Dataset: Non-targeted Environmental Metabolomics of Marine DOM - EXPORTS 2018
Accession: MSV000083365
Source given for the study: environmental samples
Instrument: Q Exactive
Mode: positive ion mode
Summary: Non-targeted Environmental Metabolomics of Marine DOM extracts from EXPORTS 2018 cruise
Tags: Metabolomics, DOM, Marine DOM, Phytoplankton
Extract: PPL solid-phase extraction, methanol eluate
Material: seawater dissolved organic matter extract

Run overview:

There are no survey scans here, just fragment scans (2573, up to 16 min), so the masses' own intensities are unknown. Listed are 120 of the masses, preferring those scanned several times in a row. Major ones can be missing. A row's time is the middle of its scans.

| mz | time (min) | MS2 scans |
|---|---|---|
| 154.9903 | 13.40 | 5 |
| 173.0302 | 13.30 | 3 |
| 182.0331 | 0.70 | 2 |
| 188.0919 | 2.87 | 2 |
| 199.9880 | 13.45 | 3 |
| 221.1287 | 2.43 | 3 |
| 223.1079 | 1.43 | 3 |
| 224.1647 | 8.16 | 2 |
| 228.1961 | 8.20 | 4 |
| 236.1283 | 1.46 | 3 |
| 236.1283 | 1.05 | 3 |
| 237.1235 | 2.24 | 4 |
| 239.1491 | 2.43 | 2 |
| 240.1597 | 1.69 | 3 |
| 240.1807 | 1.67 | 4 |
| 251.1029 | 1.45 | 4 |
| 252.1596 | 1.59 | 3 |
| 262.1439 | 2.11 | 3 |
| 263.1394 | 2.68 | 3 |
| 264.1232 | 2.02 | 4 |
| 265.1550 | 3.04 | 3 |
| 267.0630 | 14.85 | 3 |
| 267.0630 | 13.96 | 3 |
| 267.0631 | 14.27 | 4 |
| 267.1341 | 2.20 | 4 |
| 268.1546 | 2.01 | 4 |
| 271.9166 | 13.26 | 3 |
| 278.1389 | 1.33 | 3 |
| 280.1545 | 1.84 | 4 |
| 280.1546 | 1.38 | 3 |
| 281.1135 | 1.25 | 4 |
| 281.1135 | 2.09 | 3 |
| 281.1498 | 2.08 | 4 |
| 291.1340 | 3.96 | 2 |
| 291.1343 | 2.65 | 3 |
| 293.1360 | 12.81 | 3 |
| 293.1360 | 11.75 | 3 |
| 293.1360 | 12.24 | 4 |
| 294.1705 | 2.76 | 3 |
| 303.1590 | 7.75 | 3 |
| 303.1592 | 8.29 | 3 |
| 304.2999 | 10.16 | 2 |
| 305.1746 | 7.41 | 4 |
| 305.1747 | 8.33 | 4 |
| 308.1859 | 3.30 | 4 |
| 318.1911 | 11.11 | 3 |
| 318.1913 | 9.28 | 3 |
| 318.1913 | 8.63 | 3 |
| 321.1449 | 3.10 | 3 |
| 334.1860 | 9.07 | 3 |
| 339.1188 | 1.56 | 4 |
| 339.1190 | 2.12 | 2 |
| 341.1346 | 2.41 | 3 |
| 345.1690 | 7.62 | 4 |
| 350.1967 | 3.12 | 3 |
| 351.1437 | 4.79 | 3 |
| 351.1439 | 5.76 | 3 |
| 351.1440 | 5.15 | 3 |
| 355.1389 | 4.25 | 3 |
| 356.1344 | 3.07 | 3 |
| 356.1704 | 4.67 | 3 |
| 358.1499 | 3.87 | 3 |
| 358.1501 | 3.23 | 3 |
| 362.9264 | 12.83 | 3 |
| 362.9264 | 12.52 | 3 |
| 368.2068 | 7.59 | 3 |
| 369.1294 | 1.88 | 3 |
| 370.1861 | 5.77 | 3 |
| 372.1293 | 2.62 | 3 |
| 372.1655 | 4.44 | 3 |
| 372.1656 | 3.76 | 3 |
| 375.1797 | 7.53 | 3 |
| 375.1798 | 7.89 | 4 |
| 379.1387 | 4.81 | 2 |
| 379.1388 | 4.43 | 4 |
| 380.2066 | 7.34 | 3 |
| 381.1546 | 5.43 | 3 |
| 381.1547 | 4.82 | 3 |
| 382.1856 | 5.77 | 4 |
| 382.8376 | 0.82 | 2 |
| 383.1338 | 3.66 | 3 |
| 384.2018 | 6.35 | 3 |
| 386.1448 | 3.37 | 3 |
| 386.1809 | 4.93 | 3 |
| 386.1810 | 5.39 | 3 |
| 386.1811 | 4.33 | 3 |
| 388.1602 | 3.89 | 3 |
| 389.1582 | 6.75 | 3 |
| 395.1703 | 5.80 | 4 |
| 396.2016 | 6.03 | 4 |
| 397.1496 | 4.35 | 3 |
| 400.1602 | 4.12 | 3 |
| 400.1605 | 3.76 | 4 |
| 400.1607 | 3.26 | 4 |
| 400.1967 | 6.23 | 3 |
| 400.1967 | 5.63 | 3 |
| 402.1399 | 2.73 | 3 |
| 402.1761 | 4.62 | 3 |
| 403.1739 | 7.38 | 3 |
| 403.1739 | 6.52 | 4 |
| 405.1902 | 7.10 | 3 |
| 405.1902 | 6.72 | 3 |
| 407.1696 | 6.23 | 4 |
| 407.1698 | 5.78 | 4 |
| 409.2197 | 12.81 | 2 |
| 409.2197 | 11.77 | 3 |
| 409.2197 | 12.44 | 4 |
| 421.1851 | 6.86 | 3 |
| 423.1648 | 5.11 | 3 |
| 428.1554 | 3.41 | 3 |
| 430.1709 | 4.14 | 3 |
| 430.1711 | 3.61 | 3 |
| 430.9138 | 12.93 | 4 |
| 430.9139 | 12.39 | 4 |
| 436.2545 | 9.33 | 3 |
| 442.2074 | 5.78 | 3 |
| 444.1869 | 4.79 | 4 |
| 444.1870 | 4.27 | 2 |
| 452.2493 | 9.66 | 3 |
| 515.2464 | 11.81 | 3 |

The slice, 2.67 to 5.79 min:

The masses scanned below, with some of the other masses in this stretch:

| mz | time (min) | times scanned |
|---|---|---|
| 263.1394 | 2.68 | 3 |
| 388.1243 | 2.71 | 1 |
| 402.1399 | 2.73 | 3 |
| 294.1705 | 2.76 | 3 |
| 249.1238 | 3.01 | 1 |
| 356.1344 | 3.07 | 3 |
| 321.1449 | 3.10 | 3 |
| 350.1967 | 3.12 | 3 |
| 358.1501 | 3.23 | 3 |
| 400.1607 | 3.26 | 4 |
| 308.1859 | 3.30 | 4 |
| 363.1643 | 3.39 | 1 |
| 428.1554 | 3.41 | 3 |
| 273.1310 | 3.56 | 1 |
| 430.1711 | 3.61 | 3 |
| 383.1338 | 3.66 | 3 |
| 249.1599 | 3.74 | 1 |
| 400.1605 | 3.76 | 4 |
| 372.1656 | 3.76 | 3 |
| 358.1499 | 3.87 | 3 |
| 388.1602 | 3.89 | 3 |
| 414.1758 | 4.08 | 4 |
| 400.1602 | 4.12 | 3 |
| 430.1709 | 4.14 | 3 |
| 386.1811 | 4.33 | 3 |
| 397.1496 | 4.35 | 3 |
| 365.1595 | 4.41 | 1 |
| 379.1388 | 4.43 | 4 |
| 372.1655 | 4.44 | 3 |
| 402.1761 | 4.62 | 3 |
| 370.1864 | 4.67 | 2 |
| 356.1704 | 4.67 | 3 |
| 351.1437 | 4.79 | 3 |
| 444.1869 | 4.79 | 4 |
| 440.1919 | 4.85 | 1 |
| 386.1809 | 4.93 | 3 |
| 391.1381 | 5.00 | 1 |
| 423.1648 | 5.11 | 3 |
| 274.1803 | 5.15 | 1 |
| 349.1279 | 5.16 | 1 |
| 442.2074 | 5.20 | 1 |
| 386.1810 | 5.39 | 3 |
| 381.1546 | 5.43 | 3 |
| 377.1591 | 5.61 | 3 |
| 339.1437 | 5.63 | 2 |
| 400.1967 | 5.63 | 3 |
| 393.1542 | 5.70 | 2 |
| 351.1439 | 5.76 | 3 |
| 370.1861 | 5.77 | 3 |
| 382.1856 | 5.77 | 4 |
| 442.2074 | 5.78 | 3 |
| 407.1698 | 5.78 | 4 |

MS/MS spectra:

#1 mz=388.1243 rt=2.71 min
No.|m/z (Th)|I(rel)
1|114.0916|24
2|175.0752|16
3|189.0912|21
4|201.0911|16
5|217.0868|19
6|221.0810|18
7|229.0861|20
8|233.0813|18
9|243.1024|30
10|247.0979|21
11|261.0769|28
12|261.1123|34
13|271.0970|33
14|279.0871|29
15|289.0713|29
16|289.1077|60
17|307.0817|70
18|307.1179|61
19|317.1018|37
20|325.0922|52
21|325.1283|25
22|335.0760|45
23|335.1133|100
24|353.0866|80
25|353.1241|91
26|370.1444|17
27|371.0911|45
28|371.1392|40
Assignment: The ion is C16H22NO10+. Estimated probability 0.99.
Peak assignments: m/z 175.0752 C11H11O2+ | m/z 189.0912 C12H13O2+ | m/z 201.0911 C13H13O2+ | m/z 217.0868 C13H13O3+ | m/z 221.0810 C12H13O4+ | m/z 229.0861 C14H13O3+ | m/z 233.0813 C13H13O4+ | m/z 243.1024 C15H15O3+ | m/z 261.1123 C15H17O4+ | m/z 279.0871 C14H15O6+ | m/z 289.0713 C15H13O6+ | m/z 307.0817 C15H15O7+ | m/z 325.0922 C15H17O8+ loss of CH5NO2 | m/z 335.0760 C16H15O8+ loss of 2 H2O + NH3 | m/z 353.0866 C16H17O9+ loss of H2O + NH3

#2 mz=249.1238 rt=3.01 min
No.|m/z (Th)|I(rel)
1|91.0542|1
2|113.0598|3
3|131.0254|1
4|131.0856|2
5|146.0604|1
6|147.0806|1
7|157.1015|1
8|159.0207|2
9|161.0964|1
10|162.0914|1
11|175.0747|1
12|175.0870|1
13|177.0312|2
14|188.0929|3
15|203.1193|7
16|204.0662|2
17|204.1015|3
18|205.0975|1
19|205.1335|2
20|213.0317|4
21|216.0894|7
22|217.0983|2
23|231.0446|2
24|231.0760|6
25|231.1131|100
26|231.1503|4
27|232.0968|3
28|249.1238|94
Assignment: C13H17N2O3+; most likely C13H16N2O3 as [M+H]+. No structure assigned. Estimated probability 0.71.
Peak assignments: m/z 231.1131 C13H15N2O2+ loss of H2O | m/z 249.1238 C13H17N2O3+ (precursor)
Chance of each structure for C13H16N2O3 [M+H]+: CC1=C(N2CC2)C(=O)C(CCO)=C(N2CC2)C1=O: 7% | Cc1c(CO)c2c(n1C)C(=O)C=C(N(C)C)C2=O: 7% | none of these: 86%

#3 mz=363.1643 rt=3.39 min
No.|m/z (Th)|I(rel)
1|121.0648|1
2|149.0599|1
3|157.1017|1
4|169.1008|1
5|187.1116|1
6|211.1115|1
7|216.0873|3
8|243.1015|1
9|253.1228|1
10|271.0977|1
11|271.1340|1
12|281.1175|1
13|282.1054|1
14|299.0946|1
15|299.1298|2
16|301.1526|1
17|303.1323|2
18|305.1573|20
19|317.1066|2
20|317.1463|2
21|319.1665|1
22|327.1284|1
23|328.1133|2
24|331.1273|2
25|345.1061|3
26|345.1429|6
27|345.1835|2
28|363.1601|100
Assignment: By mass alone: 121.0648 C8H9O+. No confident formula. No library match.

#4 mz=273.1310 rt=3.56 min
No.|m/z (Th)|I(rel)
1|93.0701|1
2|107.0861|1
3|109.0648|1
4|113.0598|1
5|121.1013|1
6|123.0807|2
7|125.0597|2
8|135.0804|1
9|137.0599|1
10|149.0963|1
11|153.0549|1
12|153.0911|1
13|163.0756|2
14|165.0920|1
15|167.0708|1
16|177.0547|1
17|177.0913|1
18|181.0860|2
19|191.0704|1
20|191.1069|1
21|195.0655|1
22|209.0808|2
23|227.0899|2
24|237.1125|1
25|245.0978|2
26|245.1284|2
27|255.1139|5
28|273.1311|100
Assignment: C11H22NaO6+; most likely C11H22O6 as [M+Na]+. No structure assigned. This ion alone may not settle the call. Estimated probability 0.88.
Peak assignments: m/z 93.0701 C7H9+ | m/z 107.0861 C8H11+ | m/z 109.0648 C7H9O+ | m/z 113.0598 C6H9O2+ | m/z 121.1013 C9H13+ | m/z 125.0597 C7H9O2+ | m/z 135.0804 C9H11O+ | m/z 137.0599 C8H9O2+ | m/z 149.0963 C10H13O+ | m/z 153.0549 C8H9O3+ | m/z 153.0911 C9H13O2+ | m/z 163.0756 C10H11O2+ | m/z 165.0920 C10H13O2+ | m/z 167.0708 C9H11O3+ | m/z 177.0913 C11H13O2+ | m/z 181.0860 C10H13O3+ | m/z 227.0899 C9H16NaO5+ loss of C2H6O | m/z 273.1311 C11H22NaO6+ (precursor)

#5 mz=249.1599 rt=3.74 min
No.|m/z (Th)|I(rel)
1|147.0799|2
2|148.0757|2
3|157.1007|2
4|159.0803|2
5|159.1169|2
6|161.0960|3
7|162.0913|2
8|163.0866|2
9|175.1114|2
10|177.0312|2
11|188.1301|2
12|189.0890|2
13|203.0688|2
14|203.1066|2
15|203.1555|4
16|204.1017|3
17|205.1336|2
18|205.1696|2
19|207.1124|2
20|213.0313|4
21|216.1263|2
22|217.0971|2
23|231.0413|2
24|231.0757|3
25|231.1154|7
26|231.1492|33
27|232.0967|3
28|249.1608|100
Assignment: C14H21N2O2+; most likely C14H20N2O2 as [M+H]+. No structure assigned. Estimated probability 0.79.
Peak assignments: m/z 147.0799 C10H11O+ | m/z 148.0757 C9H10NO+ | m/z 157.1007 C12H13+ loss of C2H8N2O2 | m/z 159.0803 C11H11O+ loss of C3H10N2O | m/z 159.1169 C12H15+ loss of C2H6N2O2 | m/z 161.0960 C11H13O+ loss of C3H8N2O | m/z 162.0913 C10H12NO+ loss of C4H9NO | m/z 163.0866 C9H11N2O+ loss of C5H10O | m/z 175.1114 C12H15O+ loss of C2H6N2O | m/z 203.1066 C13H15O2+ loss of CH6N2 | m/z 204.1017 C12H14NO2+ loss of C2H7N | m/z 205.1336 C12H17N2O+ loss of C2H4O | m/z 205.1696 C13H21N2+ loss of CO2 | m/z 207.1124 C11H15N2O2+ loss of C3H6 | m/z 231.1492 C14H19N2O+ loss of H2O | m/z 249.1608 C14H21N2O2+ (precursor)

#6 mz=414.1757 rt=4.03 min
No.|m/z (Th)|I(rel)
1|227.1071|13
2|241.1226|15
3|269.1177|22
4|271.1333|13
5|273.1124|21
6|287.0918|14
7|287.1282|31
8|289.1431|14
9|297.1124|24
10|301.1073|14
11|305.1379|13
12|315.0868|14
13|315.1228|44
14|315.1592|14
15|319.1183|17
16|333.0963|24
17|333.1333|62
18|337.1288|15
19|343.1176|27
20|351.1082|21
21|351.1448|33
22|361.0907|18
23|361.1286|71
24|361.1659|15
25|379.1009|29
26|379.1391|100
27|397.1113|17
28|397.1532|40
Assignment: Losses from the precursor: H2O + NH3 to 379.1391. Tentative formulas, best first: C19H28NO9+, score 0.63. If right, neutral C19H24O9, [M+NH4]+. Under C19H28NO9+: assigned ions: 379.1391 C19H23O8+, 361.1286 C19H21O7+, 351.1448 C18H23O7+, 351.1082 C17H19O8+, 343.1176 C19H19O6+, 337.1288 C17H21O7+, 333.1333 C18H21O6+, 333.0963 C17H17O7+, 319.1183 C17H19O6+, 315.1228 C18H19O5+, 315.0868 C17H15O6+, 305.1379 C17H21O5+, 301.1073 C17H17O5+, 297.1124 C18H17O4+, 289.1431 C17H21O4+, 287.1282 C17H19O4+, 287.0918 C16H15O5+, 273.1124 C16H17O4+, 271.1333 C17H19O3+, 269.1177 C17H17O3+, 241.1226 C16H17O2+, 227.1071 C15H15O2+. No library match.

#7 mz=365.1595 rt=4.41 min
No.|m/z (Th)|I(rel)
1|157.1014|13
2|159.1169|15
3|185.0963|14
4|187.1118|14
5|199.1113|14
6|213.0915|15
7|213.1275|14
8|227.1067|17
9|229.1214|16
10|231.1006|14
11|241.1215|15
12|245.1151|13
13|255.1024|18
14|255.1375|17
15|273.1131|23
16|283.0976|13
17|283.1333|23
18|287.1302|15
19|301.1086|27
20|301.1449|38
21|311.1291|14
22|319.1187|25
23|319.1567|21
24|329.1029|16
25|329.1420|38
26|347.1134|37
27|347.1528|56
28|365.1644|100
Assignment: Losses from the precursor: C2H6O to 319.1187, 3 H2O to 311.1291, C6H12O6 to 185.0963. By mass alone: 159.1169 C12H15+, 157.1014 C12H13+. No confident formula. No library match.

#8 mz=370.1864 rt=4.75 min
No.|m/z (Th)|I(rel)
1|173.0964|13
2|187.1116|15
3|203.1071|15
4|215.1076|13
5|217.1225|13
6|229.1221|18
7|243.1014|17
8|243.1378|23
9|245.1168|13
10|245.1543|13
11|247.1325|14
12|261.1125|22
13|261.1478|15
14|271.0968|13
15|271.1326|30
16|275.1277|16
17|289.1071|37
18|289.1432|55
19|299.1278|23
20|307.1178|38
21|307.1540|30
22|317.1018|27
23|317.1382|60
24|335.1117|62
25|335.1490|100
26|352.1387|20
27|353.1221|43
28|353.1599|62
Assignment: Losses from the precursor: NH3 to 353.1599, H2O + NH3 to 335.1490. No confident formula. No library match.

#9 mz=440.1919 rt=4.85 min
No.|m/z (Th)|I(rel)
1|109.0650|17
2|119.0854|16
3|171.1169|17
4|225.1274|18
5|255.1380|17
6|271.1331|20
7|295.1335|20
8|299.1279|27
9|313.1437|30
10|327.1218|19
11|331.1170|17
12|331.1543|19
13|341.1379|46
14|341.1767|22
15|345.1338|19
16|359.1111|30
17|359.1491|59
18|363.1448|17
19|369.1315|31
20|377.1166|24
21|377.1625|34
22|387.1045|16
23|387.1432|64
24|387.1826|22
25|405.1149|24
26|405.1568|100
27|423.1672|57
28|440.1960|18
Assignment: C21H30NO9+; most likely C21H26O9 as [M+NH4]+. No structure assigned. Estimated probability 0.92.
Peak assignments: m/z 109.0650 C7H9O+ | m/z 119.0854 C9H11+ | m/z 171.1169 C13H15+ | m/z 225.1274 C16H17O+ | m/z 255.1380 C17H19O2+ | m/z 271.1331 C17H19O3+ | m/z 295.1335 C19H19O3+ | m/z 299.1279 C18H19O4+ | m/z 313.1437 C19H21O4+ | m/z 331.1170 C18H19O6+ | m/z 331.1543 C19H23O5+ | m/z 341.1379 C20H21O5+ | m/z 345.1338 C19H21O6+ | m/z 359.1491 C20H23O6+ | m/z 363.1448 C19H23O7+ loss of C2H7NO2 | m/z 387.1432 C21H23O7+ loss of 2 H2O + NH3 | m/z 440.1960 C21H30NO9+ (precursor)

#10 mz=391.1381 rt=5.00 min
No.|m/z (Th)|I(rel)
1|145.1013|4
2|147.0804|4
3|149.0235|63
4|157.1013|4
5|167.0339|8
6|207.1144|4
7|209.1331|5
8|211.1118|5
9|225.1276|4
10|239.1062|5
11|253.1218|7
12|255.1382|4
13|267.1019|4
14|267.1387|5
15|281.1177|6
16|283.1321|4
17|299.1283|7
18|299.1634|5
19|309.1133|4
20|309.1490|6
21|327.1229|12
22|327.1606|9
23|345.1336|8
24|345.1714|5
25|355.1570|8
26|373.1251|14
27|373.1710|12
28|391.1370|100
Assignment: Tentative composition C20H23O8+. This ion alone may not settle the call. Estimated probability 0.75.
Peak assignments: m/z 145.1013 C11H13+ | m/z 147.0804 C10H11O+ | m/z 149.0235 C8H5O3+ | m/z 157.1013 C12H13+ | m/z 167.0339 C8H7O4+ | m/z 209.1331 C16H17+ | m/z 211.1118 C15H15O+ | m/z 225.1276 C16H17O+ | m/z 239.1062 C16H15O2+ | m/z 253.1218 C17H17O2+ | m/z 255.1382 C17H19O2+ | m/z 267.1019 C17H15O3+ | m/z 267.1387 C18H19O2+ | m/z 281.1177 C18H17O3+ | m/z 283.1321 C18H19O3+ | m/z 299.1283 C18H19O4+ loss of C2H4O4 | m/z 309.1133 C19H17O4+ | m/z 327.1229 C19H19O5+ loss of CH2O2 + H2O | m/z 345.1336 C19H21O6+ loss of CH2O2 | m/z 391.1370 C20H23O8+ (precursor)

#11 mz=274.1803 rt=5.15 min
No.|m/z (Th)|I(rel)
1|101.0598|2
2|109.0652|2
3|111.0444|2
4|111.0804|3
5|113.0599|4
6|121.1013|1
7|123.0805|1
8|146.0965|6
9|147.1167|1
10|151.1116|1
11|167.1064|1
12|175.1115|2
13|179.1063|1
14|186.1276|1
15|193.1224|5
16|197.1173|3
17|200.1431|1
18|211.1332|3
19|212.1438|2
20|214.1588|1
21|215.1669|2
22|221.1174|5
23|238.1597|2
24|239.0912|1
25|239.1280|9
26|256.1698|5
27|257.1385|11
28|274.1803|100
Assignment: Tentative composition C17H24NO2+. This spectrum alone may not be enough to confirm it. Estimated probability 0.61.
Peak assignments: m/z 101.0598 C5H9O2+ | m/z 109.0652 C7H9O+ | m/z 111.0444 C6H7O2+ | m/z 111.0804 C7H11O+ | m/z 113.0599 C6H9O2+ | m/z 121.1013 C9H13+ | m/z 146.0965 C10H12N+ | m/z 147.1167 C11H15+ | m/z 151.1116 C10H15O+ | m/z 167.1064 C10H15O2+ | m/z 175.1115 C12H15O+ loss of C5H9NO | m/z 179.1063 C11H15O2+ loss of C6H9N | m/z 186.1276 C13H16N+ loss of C4H8O2 | m/z 193.1224 C12H17O2+ loss of C5H7N | m/z 200.1431 C14H18N+ loss of C3H6O2 | m/z 212.1438 C15H18N+ loss of C2H6O2 | m/z 214.1588 C15H20N+ loss of C2H4O2 | m/z 215.1669 C15H21N+• | m/z 238.1597 C17H20N+ loss of 2 H2O | m/z 256.1698 C17H22NO+ loss of H2O | m/z 274.1803 C17H24NO2+ (precursor)

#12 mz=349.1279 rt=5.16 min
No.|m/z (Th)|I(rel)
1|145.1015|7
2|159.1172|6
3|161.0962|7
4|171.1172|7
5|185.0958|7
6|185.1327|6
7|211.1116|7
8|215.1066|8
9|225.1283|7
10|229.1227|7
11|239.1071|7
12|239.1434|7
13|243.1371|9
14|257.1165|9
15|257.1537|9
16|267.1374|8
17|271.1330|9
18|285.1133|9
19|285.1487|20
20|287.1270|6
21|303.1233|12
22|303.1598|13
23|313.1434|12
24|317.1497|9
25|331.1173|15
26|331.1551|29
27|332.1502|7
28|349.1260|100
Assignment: Losses from the precursor: H2O to 331.1173, CH2O2 to 303.1233. By mass alone: 171.1172 C13H15+, 159.1172 C12H15+, 145.1015 C11H13+. No confident formula. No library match.

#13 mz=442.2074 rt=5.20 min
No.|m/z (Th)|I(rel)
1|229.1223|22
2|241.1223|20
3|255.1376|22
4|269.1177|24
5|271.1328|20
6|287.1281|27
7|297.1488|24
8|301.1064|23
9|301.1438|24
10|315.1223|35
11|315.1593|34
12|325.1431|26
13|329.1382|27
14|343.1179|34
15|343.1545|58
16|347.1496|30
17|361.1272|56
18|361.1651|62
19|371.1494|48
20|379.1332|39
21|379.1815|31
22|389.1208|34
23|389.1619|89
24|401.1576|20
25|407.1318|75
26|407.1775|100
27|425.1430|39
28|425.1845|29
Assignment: C21H32NO9+; most likely C21H28O9 as [M+NH4]+. No structure assigned.

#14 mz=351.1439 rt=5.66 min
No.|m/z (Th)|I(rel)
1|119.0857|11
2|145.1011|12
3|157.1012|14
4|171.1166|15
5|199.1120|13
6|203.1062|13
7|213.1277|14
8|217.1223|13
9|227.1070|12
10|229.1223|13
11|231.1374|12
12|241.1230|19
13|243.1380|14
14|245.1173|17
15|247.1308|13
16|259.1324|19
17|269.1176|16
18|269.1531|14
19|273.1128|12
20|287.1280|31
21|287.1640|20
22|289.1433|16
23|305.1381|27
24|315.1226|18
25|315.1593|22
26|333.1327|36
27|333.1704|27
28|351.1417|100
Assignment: Losses from the precursor: H2O to 333.1327, 2 H2O to 315.1226, CH2O2 to 305.1381, CH2O2 + H2O to 287.1280. By mass alone: 171.1166 C13H15+, 157.1012 C12H13+, 145.1011 C11H13+, 119.0857 C9H11+. No confident formula. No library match.

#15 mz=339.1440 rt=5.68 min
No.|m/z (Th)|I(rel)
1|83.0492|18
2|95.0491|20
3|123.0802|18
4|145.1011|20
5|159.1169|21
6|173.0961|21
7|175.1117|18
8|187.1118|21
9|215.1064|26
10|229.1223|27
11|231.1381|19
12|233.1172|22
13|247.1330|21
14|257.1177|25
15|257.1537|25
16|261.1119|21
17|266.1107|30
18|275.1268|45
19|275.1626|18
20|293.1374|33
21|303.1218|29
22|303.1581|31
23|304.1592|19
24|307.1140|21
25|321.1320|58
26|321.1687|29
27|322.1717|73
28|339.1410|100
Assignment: Losses from the precursor: 2 H2O to 303.1218. By mass alone: 159.1169 C12H15+, 145.1011 C11H13+, 95.0491 C6H7O+, 83.0492 C5H7O+. No confident formula. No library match.

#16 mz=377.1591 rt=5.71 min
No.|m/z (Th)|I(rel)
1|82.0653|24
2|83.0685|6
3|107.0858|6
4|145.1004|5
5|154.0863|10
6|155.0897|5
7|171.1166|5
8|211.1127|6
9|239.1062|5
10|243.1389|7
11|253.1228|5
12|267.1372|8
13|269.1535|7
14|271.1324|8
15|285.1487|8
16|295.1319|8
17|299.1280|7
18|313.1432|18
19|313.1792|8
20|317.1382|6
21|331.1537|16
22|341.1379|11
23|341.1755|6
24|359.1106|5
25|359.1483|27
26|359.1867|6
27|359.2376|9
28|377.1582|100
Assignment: C20H25O7+; most likely C20H24O7 as [M+H]+. No structure assigned. Estimated probability 0.80.
Peak assignments: m/z 107.0858 C8H11+ | m/z 145.1004 C11H13+ | m/z 171.1166 C13H15+ | m/z 211.1127 C15H15O+ | m/z 239.1062 C16H15O2+ | m/z 243.1389 C16H19O2+ | m/z 253.1228 C17H17O2+ | m/z 267.1372 C18H19O2+ | m/z 269.1535 C18H21O2+ | m/z 271.1324 C17H19O3+ | m/z 285.1487 C18H21O3+ loss of C2H4O4 | m/z 299.1280 C18H19O4+ loss of C2H6O3 | m/z 313.1432 C19H21O4+ loss of CH2O2 + H2O | m/z 317.1382 C18H21O5+ loss of C2H4O2 | m/z 331.1537 C19H23O5+ loss of CH2O2 | m/z 341.1379 C20H21O5+ loss of 2 H2O | m/z 359.1483 C20H23O6+ loss of H2O | m/z 377.1582 C20H25O7+ (precursor)
Chance of each structure for C20H24O7 [M+H]+: Shinjudilactone, CC1=CC(=O)C(O)C2(C)C1CC1OC(=O)CC3C(C)C4(O)C(=O)OCC13C42: 4% | CC1CC23OC(=O)C4C5(O)OC(C)(CC5C)C(=O)C5=CC2C(O)C1(C)OC543: 4% | Ailanthone, C=C1C(O)C2(O)OCC34C(CC5C(C)=CC(=O)C(O)C5(C)C23)OC(=O)CC14: 3% | none of these: 89%

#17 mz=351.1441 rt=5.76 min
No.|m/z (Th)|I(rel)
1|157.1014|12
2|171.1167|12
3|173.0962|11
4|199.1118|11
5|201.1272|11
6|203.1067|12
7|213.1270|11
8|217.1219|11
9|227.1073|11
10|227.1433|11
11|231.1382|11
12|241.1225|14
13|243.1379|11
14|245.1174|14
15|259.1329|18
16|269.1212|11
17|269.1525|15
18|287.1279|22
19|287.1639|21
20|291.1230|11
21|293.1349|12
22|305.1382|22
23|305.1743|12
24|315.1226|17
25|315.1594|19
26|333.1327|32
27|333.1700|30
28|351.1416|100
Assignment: Losses from the precursor: H2O to 333.1327, 2 H2O to 315.1226, CH2O2 to 305.1382, CH2O2 + H2O to 287.1279. By mass alone: 171.1167 C13H15+, 157.1014 C12H13+. No confident formula. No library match.

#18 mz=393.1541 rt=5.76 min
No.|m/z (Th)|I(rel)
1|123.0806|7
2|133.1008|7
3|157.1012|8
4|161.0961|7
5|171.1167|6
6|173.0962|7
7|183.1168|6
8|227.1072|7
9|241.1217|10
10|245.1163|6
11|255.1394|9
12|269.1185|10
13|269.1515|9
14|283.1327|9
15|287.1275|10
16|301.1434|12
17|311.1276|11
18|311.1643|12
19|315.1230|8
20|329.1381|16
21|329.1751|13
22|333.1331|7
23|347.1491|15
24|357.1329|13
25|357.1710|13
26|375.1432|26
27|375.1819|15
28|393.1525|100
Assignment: C20H25O8+; most likely C20H24O8 as [M+H]+. No structure assigned. Estimated probability 0.88.
Peak assignments: m/z 133.1008 C10H13+ | m/z 157.1012 C12H13+ | m/z 161.0961 C11H13O+ | m/z 171.1167 C13H15+ | m/z 173.0962 C12H13O+ | m/z 183.1168 C14H15+ | m/z 227.1072 C15H15O2+ | m/z 241.1217 C16H17O2+ | m/z 283.1327 C18H19O3+ | m/z 287.1275 C17H19O4+ | m/z 301.1434 C18H21O4+ loss of C2H4O4 | m/z 311.1276 C19H19O4+ | m/z 315.1230 C18H19O5+ loss of C2H6O3 | m/z 329.1381 C19H21O5+ loss of CH2O2 + H2O | m/z 333.1331 C18H21O6+ loss of C2H4O2 | m/z 347.1491 C19H23O6+ loss of CH2O2 | m/z 357.1329 C20H21O6+ loss of 2 H2O | m/z 375.1432 C20H23O7+ loss of H2O | m/z 393.1525 C20H25O8+ (precursor)

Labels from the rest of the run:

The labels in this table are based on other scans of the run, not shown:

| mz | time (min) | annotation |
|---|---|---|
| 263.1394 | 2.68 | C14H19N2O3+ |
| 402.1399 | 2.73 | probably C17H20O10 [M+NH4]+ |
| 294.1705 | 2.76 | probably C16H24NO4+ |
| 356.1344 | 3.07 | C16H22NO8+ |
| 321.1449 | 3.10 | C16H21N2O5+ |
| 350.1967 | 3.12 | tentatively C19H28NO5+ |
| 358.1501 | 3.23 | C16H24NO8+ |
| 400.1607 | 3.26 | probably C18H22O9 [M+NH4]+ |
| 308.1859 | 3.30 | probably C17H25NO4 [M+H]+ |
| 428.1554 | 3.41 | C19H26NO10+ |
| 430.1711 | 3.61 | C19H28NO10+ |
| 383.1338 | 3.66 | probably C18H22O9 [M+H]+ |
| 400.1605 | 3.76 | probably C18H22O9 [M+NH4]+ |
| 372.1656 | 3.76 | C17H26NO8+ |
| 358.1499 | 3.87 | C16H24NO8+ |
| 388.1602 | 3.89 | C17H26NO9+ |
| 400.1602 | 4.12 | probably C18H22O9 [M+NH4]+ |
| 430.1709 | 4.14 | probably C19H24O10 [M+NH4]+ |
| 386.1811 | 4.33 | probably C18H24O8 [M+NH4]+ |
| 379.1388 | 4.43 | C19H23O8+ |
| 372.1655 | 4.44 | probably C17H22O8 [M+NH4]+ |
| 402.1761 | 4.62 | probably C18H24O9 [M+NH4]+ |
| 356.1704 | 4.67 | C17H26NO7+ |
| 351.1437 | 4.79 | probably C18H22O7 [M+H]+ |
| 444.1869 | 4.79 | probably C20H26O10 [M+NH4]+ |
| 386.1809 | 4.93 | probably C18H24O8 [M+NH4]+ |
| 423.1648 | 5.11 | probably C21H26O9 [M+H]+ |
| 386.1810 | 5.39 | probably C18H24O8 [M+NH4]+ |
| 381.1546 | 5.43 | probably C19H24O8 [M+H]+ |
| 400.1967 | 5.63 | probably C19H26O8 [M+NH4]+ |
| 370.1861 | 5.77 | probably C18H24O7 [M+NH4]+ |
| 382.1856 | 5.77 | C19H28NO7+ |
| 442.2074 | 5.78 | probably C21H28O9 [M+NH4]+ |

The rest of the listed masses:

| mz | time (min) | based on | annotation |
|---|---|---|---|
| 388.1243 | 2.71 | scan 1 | C16H22NO10+ |
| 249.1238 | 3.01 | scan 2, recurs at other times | probably C13H16N2O3 [M+H]+ (perhaps background, or a peak's tail) |
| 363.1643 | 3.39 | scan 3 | not assigned |
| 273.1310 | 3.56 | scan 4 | probably C11H22O6 [M+Na]+ |
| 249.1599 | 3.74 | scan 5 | probably C14H20N2O2 [M+H]+ |
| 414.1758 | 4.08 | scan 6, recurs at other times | not assigned (perhaps background, or a peak's tail) |
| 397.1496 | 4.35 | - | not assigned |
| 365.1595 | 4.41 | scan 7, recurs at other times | not assigned (perhaps background, or a peak's tail) |
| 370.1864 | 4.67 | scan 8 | not assigned |
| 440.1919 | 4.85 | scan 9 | probably C21H26O9 [M+NH4]+ |
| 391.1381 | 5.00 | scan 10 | tentatively C20H23O8+ |
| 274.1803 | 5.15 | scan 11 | tentatively C17H24NO2+ |
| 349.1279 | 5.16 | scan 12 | not assigned |
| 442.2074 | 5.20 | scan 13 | probably C21H28O9 [M+NH4]+ |
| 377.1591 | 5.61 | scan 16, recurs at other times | probably C20H24O7 [M+H]+ (perhaps background, or a peak's tail) |
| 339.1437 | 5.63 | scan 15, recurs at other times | not assigned (perhaps background, or a peak's tail) |
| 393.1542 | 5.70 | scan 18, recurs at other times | probably C20H24O8 [M+H]+ (perhaps background, or a peak's tail) |
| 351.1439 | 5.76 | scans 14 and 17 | not assigned |
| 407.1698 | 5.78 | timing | probably [M+H-H2O]+ of the molecule that gives 442.2074 (C21H28O9) |

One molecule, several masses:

- At 5.78 min, 2 masses probably come from one molecule, C21H28O9: 442.2074 [M+NH4]+ and 407.1698 [M+H-H2O]+.